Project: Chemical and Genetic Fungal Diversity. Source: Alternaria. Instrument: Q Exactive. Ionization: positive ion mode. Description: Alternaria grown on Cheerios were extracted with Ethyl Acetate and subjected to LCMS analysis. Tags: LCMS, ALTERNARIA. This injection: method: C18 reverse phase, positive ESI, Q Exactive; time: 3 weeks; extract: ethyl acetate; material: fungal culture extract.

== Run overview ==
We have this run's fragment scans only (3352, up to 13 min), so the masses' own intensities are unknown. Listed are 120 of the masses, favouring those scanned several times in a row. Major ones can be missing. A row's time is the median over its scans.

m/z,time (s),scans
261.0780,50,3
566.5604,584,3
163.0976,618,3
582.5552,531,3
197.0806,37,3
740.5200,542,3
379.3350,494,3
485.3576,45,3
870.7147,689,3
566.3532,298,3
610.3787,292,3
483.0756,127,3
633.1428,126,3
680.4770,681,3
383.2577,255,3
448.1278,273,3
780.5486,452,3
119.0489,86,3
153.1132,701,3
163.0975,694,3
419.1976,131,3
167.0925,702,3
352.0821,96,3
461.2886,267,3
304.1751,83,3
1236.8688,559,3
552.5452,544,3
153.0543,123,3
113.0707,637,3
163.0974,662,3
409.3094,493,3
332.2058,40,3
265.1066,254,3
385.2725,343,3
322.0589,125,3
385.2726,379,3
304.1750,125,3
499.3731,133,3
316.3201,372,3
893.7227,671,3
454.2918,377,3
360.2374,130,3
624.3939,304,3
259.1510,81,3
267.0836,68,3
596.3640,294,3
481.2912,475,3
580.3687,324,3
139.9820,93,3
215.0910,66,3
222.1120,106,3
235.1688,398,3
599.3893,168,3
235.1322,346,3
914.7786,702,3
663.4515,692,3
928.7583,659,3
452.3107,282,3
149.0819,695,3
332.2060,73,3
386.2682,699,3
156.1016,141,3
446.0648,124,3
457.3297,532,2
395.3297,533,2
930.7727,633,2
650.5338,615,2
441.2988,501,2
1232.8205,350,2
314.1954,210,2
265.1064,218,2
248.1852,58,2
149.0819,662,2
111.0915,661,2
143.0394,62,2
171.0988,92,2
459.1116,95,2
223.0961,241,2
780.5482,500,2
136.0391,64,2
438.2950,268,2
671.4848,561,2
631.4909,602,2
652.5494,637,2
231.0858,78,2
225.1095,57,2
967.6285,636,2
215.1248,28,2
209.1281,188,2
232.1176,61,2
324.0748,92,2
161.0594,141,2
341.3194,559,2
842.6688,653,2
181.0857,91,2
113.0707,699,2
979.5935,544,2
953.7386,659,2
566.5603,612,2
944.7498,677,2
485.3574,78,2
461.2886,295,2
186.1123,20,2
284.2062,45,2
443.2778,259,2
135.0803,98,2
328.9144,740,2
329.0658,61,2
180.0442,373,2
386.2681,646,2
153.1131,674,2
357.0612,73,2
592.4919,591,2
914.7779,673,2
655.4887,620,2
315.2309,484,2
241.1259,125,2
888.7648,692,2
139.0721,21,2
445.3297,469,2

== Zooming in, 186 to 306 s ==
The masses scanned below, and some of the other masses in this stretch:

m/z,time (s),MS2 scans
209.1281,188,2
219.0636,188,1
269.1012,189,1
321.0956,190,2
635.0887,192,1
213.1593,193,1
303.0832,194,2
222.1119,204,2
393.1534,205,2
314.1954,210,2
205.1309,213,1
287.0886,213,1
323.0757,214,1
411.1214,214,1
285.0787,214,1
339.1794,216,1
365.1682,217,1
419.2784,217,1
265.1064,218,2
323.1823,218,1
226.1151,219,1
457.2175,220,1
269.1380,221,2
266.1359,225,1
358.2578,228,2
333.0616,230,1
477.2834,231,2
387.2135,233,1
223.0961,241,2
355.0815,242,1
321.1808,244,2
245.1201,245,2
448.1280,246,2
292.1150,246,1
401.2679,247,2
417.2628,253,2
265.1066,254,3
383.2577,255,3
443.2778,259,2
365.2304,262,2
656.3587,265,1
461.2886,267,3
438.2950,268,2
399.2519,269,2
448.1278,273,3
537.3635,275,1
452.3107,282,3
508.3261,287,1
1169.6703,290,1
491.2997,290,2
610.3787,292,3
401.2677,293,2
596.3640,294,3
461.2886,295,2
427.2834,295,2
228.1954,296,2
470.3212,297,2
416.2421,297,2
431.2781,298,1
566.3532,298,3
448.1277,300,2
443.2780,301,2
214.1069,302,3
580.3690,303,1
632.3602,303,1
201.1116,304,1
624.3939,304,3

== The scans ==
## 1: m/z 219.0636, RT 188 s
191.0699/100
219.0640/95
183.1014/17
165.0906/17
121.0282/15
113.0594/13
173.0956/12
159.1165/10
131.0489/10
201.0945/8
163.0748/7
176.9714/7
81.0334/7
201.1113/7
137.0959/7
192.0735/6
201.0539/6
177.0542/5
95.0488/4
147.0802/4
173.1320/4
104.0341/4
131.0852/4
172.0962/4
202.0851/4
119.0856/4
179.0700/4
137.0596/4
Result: Ion formula C12H11O4+; adduct and structure open. Confidence 0.93.
Peak formulas, by exact mass: 219.0640 precursor; 201.0539 C12H9O3+; 191.0699 C11H11O3+; 177.0542 C10H9O3+; 163.0748 C10H11O2+; 131.0489 C9H7O+; 121.0282 C7H5O2+; 95.0488 C6H7O+; 81.0334 C5H5O+

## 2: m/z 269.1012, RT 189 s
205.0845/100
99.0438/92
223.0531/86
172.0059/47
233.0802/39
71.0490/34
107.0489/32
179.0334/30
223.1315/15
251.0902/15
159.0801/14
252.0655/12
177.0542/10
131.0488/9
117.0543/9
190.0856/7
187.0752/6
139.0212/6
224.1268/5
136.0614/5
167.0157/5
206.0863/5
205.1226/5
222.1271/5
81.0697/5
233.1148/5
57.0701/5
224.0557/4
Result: Ion C13H17O6+, likely [M+H]+ of C13H16O6; structure open. Confidence 0.92.
Peak formulas, by exact mass: 251.0902 C13H15O5+; 233.0802 C13H13O4+; 205.0845 C12H13O3+; 187.0752 C12H11O2+; 179.0334 C9H7O4+; 177.0542 C10H9O3+; 159.0801 C11H11O+; 131.0488 C9H7O+; 117.0543 C5H9O3+; 107.0489 C7H7O+; 99.0438 C5H7O2+; 81.0697 C6H9+; 71.0490 C4H7O+; 57.0701 C4H9+

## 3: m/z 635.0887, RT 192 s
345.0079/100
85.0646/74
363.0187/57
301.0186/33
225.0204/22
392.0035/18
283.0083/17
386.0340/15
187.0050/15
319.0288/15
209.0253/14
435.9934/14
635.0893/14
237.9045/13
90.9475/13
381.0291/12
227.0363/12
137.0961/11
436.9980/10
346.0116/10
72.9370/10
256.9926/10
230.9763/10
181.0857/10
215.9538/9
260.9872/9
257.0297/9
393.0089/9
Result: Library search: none. No confident formula. Low-mass fragments fit 137.0961 C9H13O+, 85.0646 C5H9O+.

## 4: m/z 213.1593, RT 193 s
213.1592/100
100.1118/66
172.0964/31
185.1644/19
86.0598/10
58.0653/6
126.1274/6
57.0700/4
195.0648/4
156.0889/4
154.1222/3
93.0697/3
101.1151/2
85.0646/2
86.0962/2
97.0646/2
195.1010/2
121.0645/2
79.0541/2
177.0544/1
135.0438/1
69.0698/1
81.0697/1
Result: Ion C11H21N2O2+, likely [M+H]+ of C11H20N2O2; structure open. Confidence 0.97.
Peak formulas, by exact mass: 213.1592 precursor; 185.1644 C10H21N2O+; 154.1222 C9H16NO+; 126.1274 C8H16N+; 100.1118 C6H14N+; 93.0697 C7H9+; 86.0598 C4H8NO+; 58.0653 C3H8N+; 57.0700 C4H9+

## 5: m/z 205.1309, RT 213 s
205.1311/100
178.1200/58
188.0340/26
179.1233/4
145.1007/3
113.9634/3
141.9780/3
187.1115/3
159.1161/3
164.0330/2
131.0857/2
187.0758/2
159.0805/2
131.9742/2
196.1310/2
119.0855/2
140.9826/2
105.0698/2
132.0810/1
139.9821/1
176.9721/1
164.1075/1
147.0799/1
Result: Ion formula C10H18N2NaO+; adduct and structure open. This scan alone may not settle the call. Confidence 0.93.
Peak formulas, by exact mass: 205.1311 precursor; 178.1200 C9H17NNaO+

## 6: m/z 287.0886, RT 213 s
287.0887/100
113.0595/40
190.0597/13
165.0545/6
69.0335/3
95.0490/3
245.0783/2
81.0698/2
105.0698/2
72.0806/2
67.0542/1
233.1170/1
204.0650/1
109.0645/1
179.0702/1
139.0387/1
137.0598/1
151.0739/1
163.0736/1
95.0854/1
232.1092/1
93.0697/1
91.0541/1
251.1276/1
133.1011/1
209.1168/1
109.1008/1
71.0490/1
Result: Ion formula probably C14H16NaO5+. Confidence 0.51.
Peak formulas, by exact mass: 287.0887 precursor; 245.0783 C12H14NaO4+; 190.0597 C9H11NaO3+•; 165.0545 C9H9O3+; 113.0595 C6H9O2+; 95.0490 C6H7O+; 81.0698 C6H9+; 69.0335 C4H5O+

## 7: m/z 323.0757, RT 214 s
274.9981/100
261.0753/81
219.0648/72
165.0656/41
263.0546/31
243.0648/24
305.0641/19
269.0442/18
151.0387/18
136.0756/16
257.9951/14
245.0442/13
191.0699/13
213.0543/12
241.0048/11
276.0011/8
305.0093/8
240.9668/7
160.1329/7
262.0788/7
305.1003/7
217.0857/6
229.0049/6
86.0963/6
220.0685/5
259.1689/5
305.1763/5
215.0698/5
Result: Ion C15H15O8+, likely [M+H]+ of C15H14O8; structure open. Confidence 0.91.
Peak formulas, by exact mass: 305.0641 C15H13O7+; 269.0442 C15H9O5+; 263.0546 C13H11O6+; 261.0753 C14H13O5+; 245.0442 C13H9O5+; 243.0648 C14H11O4+; 219.0648 C12H11O4+; 217.0857 C13H13O3+; 215.0698 C13H11O3+; 213.0543 C13H9O3+; 191.0699 C11H11O3+; 151.0387 C8H7O3+
Chance of each structure for C15H14O8 [M+H]+: COc1cc(O)c(C(=O)O)c(C2=CC(=O)OC2(C)CC(=O)O)c1 0.30; COc1cc(O)c2c(c1)C1(CC(=O)O)OC(=O)CC1(C)OC2=O 0.08; COc1cc(O)c2c(c1)C(=CC(=O)O)C(C)(CC(=O)O)OC2=O 0.06; other 0.56

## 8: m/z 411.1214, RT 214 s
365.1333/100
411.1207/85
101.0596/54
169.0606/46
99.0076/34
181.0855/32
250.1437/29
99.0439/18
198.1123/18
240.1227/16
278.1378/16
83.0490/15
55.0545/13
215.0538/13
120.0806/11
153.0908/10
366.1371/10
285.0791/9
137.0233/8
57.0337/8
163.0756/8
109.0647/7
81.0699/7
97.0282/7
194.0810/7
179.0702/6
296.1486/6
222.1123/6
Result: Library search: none. Ranked ion formulas (unconfirmed): C18H23N2O7S+, score 0.66. The first would be C18H22N2O7S as [M+H]+. If C18H23N2O7S+: fragments: 365.1333 C17H21N2O7+, 296.1486 C15H22NO5+, 285.0791 C13H17O5S+, 278.1378 C15H20NO4+, 250.1437 C14H20NO3+, 240.1227 C12H18NO4+, 222.1123 C12H16NO3+, 215.0538 C9H11O6+, 198.1123 C10H16NO3+, 194.0810 C10H12NO3+, 181.0855 C10H13O3+, 179.0702 C10H11O3+, 169.0606 C7H9N2O3+, 163.0756 C10H11O2+, 153.0908 C9H13O2+, 137.0233 C7H5O3+, 120.0806 C8H10N+, 109.0647 C7H9O+, 101.0596 C5H9O2+, 99.0439 C5H7O2+, 99.0076 C4H3O3+, 97.0282 C5H5O2+, 83.0490 C5H7O+, 81.0699 C6H9+, 57.0337 C3H5O+, 55.0545 C4H7+.

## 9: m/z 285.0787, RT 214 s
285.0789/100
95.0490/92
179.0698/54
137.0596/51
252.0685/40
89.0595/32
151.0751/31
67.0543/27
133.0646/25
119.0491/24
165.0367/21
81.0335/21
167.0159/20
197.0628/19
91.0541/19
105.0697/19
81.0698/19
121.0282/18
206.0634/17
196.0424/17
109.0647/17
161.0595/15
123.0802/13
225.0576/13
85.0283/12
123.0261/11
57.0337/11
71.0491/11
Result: Ion formula probably C13H17O5S+. Confidence 0.76.
Peak formulas, by exact mass: 285.0789 precursor; 225.0576 C11H13O3S+; 197.0628 C10H13O2S+; 179.0698 C10H11O3+; 167.0159 C8H7O2S+; 165.0367 C9H9OS+; 161.0595 C10H9O2+; 151.0751 C9H11O2+; 137.0596 C8H9O2+; 133.0646 C9H9O+; 123.0802 C8H11O+; 123.0261 C7H7S+; 121.0282 C7H5O2+; 119.0491 C8H7O+; 109.0647 C7H9O+; 105.0697 C8H9+; 95.0490 C6H7O+; 91.0541 C7H7+; 89.0595 C4H9O2+; 85.0283 C4H5O2+; 81.0698 C6H9+; 81.0335 C5H5O+; 71.0491 C4H7O+; 67.0543 C5H7+; 57.0337 C3H5O+

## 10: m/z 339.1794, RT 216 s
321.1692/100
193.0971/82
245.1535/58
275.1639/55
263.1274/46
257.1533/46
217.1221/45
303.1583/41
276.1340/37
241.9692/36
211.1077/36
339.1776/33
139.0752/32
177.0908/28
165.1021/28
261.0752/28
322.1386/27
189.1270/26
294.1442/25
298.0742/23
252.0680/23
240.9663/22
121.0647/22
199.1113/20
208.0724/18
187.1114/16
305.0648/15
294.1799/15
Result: Ion C18H27O6+, likely [M+H]+ of C18H26O6; structure open. This scan alone may not settle the call. Confidence 0.75.
Peak formulas, by exact mass: 339.1776 precursor; 321.1692 C18H25O5+; 303.1583 C18H23O4+; 275.1639 C17H23O3+; 263.1274 C15H19O4+; 257.1533 C17H21O2+; 245.1535 C16H21O2+; 217.1221 C14H17O2+; 208.0724 C11H12O4+•; 189.1270 C13H17O+; 187.1114 C13H15O+; 177.0908 C11H13O2+; 139.0752 C8H11O2+; 121.0647 C8H9O+

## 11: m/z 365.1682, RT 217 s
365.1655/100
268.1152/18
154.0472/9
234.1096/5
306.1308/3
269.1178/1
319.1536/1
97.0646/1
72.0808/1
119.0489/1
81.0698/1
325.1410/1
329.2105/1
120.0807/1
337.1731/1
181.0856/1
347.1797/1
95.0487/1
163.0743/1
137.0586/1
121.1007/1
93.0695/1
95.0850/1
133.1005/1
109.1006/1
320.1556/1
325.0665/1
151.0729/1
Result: Ion C16H26N2NaO6+, likely [M+Na]+ of C16H26N2O6; structure open. Confidence 0.90.
Peak formulas, by exact mass: 365.1655 precursor; 337.1731 C15H26N2NaO5+; 306.1308 C14H21NNaO5+; 268.1152 C11H19NNaO5+; 234.1096 C11H17NNaO3+; 181.0856 C10H13O3+; 154.0472 C5H9NNaO3+; 120.0807 C8H10N+; 119.0489 C8H7O+; 97.0646 C6H9O+; 81.0698 C6H9+; 72.0808 C4H10N+

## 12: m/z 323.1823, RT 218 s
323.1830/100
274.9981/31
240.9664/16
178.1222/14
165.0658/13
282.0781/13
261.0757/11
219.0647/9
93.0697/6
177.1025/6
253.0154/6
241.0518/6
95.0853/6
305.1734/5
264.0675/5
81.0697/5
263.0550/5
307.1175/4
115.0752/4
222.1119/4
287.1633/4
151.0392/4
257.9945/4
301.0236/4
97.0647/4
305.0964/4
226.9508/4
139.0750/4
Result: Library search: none. No confident formula. Low-mass fragments fit 115.0752 C6H11O2+, 97.0647 C6H9O+, 95.0853 C7H11+, 93.0697 C7H9+, 81.0697 C6H9+.

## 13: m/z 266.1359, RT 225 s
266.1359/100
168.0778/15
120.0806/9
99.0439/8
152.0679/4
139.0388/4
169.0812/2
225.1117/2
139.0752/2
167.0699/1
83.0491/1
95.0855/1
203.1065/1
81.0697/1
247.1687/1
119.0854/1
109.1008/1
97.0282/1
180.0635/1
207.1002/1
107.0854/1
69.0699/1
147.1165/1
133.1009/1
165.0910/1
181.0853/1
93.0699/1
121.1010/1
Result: Ion formula probably C12H21NNaO4+. This ion alone may not settle the call. Confidence 0.77.
Peak formulas, by exact mass: 266.1359 precursor; 225.1117 C12H17O4+; 181.0853 C10H13O3+; 180.0635 C7H11NNaO3+; 167.0699 C9H11O3+; 165.0910 C10H13O2+; 152.0679 C6H11NNaO2+; 147.1165 C11H15+; 139.0752 C8H11O2+; 139.0388 C7H7O3+; 133.1009 C10H13+; 120.0806 C8H10N+; 119.0854 C9H11+; 109.1008 C8H13+; 107.0854 C8H11+; 99.0439 C5H7O2+; 97.0282 C5H5O2+; 95.0855 C7H11+; 93.0699 C7H9+; 83.0491 C5H7O+; 81.0697 C6H9+; 69.0699 C5H9+

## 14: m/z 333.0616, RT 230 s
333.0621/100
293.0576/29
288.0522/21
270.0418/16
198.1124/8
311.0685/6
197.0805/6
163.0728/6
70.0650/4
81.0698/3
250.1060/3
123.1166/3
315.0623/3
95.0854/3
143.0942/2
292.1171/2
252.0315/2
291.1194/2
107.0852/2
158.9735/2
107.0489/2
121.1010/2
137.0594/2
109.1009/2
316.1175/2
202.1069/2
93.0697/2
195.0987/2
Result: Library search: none. No confident formula. Low-mass fragments fit 123.1166 C9H15+, 121.1010 C9H13+, 109.1009 C8H13+, 107.0852 C8H11+, 107.0489 C7H7O+, 95.0854 C7H11+, 93.0697 C7H9+, 81.0698 C6H9+, 70.0650 C4H8N+.

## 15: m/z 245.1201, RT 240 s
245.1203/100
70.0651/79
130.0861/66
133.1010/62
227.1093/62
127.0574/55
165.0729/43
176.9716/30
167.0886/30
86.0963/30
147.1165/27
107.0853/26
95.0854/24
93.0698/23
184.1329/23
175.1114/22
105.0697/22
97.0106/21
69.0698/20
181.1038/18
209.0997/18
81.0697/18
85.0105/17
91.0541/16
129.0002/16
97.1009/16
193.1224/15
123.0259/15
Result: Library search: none. No confident formula. Neutral losses: H2O to 227.1093, 2 H2O to 209.0997, CH2O2 + H2O to 181.1038. Low-mass fragments fit 107.0853 C8H11+, 97.1009 C7H13+, 95.0854 C7H11+, 93.0698 C7H9+, 81.0697 C6H9+, 69.0698 C5H9+.

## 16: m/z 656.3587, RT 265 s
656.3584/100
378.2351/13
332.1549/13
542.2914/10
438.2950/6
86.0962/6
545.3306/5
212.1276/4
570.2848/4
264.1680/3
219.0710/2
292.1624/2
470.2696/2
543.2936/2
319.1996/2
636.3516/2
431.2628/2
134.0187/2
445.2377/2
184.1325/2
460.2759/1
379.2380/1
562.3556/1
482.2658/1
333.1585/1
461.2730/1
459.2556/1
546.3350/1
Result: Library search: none. No confident formula. Neutral losses: HF to 636.3516. Low-mass fragments fit 86.0962 C5H12N+.

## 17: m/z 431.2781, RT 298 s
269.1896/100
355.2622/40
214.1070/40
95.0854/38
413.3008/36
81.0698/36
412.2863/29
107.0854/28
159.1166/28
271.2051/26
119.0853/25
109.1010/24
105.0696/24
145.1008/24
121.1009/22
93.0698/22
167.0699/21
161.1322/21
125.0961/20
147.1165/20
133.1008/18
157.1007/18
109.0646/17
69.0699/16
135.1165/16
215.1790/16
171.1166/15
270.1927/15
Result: Ion C26H39O5+, likely [M+H]+ of C26H38O5; structure open. Confidence 0.78.
Peak formulas, by exact mass: 355.2622 C24H35O2+; 271.2051 C19H27O+; 269.1896 C19H25O+; 215.1790 C16H23+; 171.1166 C13H15+; 167.0699 C9H11O3+; 161.1322 C12H17+; 159.1166 C12H15+; 157.1007 C12H13+; 147.1165 C11H15+; 145.1008 C11H13+; 135.1165 C10H15+; 133.1008 C10H13+; 125.0961 C8H13O+; 121.1009 C9H13+; 119.0853 C9H11+; 109.1010 C8H13+; 109.0646 C7H9O+; 107.0854 C8H11+; 105.0696 C8H9+; 95.0854 C7H11+; 93.0698 C7H9+; 81.0698 C6H9+; 69.0699 C5H9+

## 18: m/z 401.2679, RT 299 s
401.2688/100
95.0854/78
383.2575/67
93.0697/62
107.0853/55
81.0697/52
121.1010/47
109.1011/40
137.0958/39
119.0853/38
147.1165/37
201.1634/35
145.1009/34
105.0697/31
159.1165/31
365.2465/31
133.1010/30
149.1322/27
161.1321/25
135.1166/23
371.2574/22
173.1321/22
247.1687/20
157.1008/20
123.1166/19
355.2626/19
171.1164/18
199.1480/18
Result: Ion formula C25H37O4+; adduct and structure open. Confidence 1.00.
Peak formulas, by exact mass: 401.2688 precursor; 383.2575 C25H35O3+; 371.2574 C24H35O3+; 365.2465 C25H33O2+; 355.2626 C24H35O2+; 247.1687 C16H23O2+; 201.1634 C15H21+; 199.1480 C15H19+; 173.1321 C13H17+; 171.1164 C13H15+; 161.1321 C12H17+; 159.1165 C12H15+; 157.1008 C12H13+; 149.1322 C11H17+; 147.1165 C11H15+; 145.1009 C11H13+; 137.0958 C9H13O+; 135.1166 C10H15+; 133.1010 C10H13+; 123.1166 C9H15+; 121.1010 C9H13+; 119.0853 C9H11+; 109.1011 C8H13+; 107.0853 C8H11+; 105.0697 C8H9+; 95.0854 C7H11+; 93.0697 C7H9+; 81.0697 C6H9+

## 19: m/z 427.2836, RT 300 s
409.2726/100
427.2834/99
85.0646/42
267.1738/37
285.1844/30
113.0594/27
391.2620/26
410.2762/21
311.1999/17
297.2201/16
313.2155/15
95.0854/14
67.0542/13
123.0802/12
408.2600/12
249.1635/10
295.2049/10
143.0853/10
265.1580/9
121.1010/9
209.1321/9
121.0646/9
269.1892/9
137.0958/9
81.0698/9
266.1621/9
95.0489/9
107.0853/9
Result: Ion formula C27H39O4+; adduct and structure open. Confidence 1.00.
Peak formulas, by exact mass: 427.2834 precursor; 409.2726 C27H37O3+; 391.2620 C27H35O2+; 313.2155 C21H29O2+; 311.1999 C21H27O2+; 297.2201 C21H29O+; 295.2049 C21H27O+; 285.1844 C19H25O2+; 269.1892 C19H25O+; 267.1738 C19H23O+; 265.1580 C19H21O+; 249.1635 C19H21+; 209.1321 C16H17+; 143.0853 C11H11+; 137.0958 C9H13O+; 123.0802 C8H11O+; 121.1010 C9H13+; 121.0646 C8H9O+; 113.0594 C6H9O2+; 107.0853 C8H11+; 95.0854 C7H11+; 95.0489 C6H7O+; 85.0646 C5H9O+; 81.0698 C6H9+; 67.0542 C5H7+

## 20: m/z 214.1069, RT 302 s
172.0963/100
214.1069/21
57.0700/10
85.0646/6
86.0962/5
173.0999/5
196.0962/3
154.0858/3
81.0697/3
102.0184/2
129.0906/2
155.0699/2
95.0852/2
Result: Ion formula C10H16NO4+; adduct and structure open. Confidence 1.00.
Peak formulas, by exact mass: 214.1069 precursor; 172.0963 C8H14NO3+; 86.0962 C5H12N+; 85.0646 C5H9O+; 57.0700 C4H9+

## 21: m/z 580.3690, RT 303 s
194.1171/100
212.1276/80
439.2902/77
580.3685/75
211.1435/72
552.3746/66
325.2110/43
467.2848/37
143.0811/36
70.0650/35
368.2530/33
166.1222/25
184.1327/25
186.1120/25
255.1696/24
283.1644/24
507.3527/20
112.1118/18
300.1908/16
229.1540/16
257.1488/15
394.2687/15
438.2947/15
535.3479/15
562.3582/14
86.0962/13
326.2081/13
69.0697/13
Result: Ion formula C29H50N5O7+; adduct and structure open. Confidence 1.00.
Peak formulas, by exact mass: 580.3685 precursor; 562.3582 C29H48N5O6+; 552.3746 C28H50N5O6+; 535.3479 C28H47N4O6+; 507.3527 C27H47N4O5+; 467.2848 C23H39N4O6+; 439.2902 C22H39N4O5+; 438.2947 C23H40N3O5+; 394.2687 C21H36N3O4+; 368.2530 C19H34N3O4+; 326.2081 C18H30O5+•; 325.2110 C17H29N2O4+; 300.1908 C14H26N3O4+; 283.1644 C14H23N2O4+; 257.1488 C12H21N2O4+; 255.1696 C13H23N2O3+; 229.1540 C11H21N2O3+; 212.1276 C11H18NO3+; 211.1435 C11H19N2O2+; 194.1171 C11H16NO2+; 186.1120 C9H16NO3+; 184.1327 C10H18NO2+; 166.1222 C10H16NO+; 143.0811 C6H11N2O2+; 112.1118 C7H14N+; 86.0962 C5H12N+; 70.0650 C4H8N+; 69.0697 C5H9+

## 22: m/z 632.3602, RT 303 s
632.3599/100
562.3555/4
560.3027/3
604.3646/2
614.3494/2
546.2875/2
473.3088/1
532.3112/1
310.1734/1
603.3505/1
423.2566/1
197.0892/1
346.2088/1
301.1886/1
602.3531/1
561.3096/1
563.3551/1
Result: Ion C30H51N5NaO8+, likely [M+Na]+ of C30H51N5O8; structure open. This scan alone may not settle the call. Confidence 0.78.
Peak formulas, by exact mass: 632.3599 precursor; 614.3494 C30H49N5NaO7+; 604.3646 C29H51N5NaO7+; 602.3531 C29H49N5NaO7+; 562.3555 C27H49N5NaO6+; 560.3027 C26H43N5NaO7+; 546.2875 C25H41N5NaO7+; 423.2566 C19H36N4NaO5+; 310.1734 C13H25N3NaO4+; 301.1886 C16H26N2NaO2+; 197.0892 C7H14N2NaO3+

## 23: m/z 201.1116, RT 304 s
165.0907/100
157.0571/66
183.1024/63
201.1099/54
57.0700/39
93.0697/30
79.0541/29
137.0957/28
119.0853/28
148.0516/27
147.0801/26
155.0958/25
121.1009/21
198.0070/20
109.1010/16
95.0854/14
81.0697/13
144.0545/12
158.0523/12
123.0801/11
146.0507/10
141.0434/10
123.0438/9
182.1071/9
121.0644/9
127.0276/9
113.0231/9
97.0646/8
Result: Ion formula C10H17O4+; adduct and structure open. Confidence 0.92.
Peak formulas, by exact mass: 201.1099 precursor; 165.0907 C10H13O2+; 147.0801 C10H11O+; 137.0957 C9H13O+; 123.0801 C8H11O+; 123.0438 C7H7O2+; 121.1009 C9H13+; 121.0644 C8H9O+; 119.0853 C9H11+; 113.0231 C5H5O3+; 109.1010 C8H13+; 97.0646 C6H9O+; 95.0854 C7H11+; 93.0697 C7H9+; 81.0697 C6H9+; 79.0541 C6H7+; 57.0700 C4H9+

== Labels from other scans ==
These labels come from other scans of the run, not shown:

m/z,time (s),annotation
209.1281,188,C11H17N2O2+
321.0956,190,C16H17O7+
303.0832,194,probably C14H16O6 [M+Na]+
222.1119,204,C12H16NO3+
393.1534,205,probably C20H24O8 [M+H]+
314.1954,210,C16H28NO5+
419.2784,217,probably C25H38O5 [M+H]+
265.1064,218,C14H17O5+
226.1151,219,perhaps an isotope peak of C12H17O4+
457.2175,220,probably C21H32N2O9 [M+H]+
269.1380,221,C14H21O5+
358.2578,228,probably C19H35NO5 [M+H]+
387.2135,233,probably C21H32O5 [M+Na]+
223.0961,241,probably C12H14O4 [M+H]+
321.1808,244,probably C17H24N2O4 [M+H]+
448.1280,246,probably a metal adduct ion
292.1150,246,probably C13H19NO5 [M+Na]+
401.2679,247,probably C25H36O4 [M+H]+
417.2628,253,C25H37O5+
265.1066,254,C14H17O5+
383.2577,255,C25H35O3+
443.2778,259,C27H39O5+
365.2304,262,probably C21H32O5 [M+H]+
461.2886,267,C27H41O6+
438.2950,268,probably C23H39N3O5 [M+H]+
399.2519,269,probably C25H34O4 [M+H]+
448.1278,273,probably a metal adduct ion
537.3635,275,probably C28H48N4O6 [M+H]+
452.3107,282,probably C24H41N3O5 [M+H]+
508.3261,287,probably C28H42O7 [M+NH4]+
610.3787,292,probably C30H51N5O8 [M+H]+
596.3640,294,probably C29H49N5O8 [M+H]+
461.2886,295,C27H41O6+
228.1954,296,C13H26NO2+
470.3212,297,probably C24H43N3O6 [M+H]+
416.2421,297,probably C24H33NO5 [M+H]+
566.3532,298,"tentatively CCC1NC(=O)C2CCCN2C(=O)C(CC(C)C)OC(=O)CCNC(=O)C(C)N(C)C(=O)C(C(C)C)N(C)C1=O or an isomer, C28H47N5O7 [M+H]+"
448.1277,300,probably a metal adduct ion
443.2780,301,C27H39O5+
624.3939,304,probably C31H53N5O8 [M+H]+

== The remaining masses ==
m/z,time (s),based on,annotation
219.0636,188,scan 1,C12H11O4+
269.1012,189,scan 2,probably C13H16O6 [M+H]+
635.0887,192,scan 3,unknown
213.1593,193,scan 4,probably C11H20N2O2 [M+H]+
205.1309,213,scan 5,probably C10H18N2NaO+
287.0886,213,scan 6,tentatively C14H16NaO5+
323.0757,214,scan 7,probably C15H14O8 [M+H]+
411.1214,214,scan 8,unknown
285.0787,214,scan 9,tentatively C13H17O5S+
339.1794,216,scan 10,probably C18H26O6 [M+H]+
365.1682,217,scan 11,probably C16H26N2O6 [M+Na]+
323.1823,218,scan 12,unknown
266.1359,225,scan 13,tentatively C12H21NNaO4+
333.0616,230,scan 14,unknown
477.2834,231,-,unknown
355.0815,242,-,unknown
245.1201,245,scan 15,unknown
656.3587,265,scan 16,unknown
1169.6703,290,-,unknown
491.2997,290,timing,probably [M+H]+ of the molecule that gives 508.3261 (C28H42O7)
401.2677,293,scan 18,C25H37O4+
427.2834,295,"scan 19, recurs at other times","C27H39O4+ (perhaps background, or a peak's tail)"
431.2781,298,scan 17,probably C26H38O5 [M+H]+
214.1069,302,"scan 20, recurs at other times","C10H16NO4+ (perhaps background, or a peak's tail)"
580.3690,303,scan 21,C29H50N5O7+
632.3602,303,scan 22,probably C30H51N5O8 [M+Na]+
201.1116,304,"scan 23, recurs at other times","C10H17O4+ (perhaps background, or a peak's tail)"

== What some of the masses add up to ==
- At 287 s, 2 masses probably come from one molecule, C28H42O7: 508.3261 [M+NH4]+ and 491.2997 [M+H]+.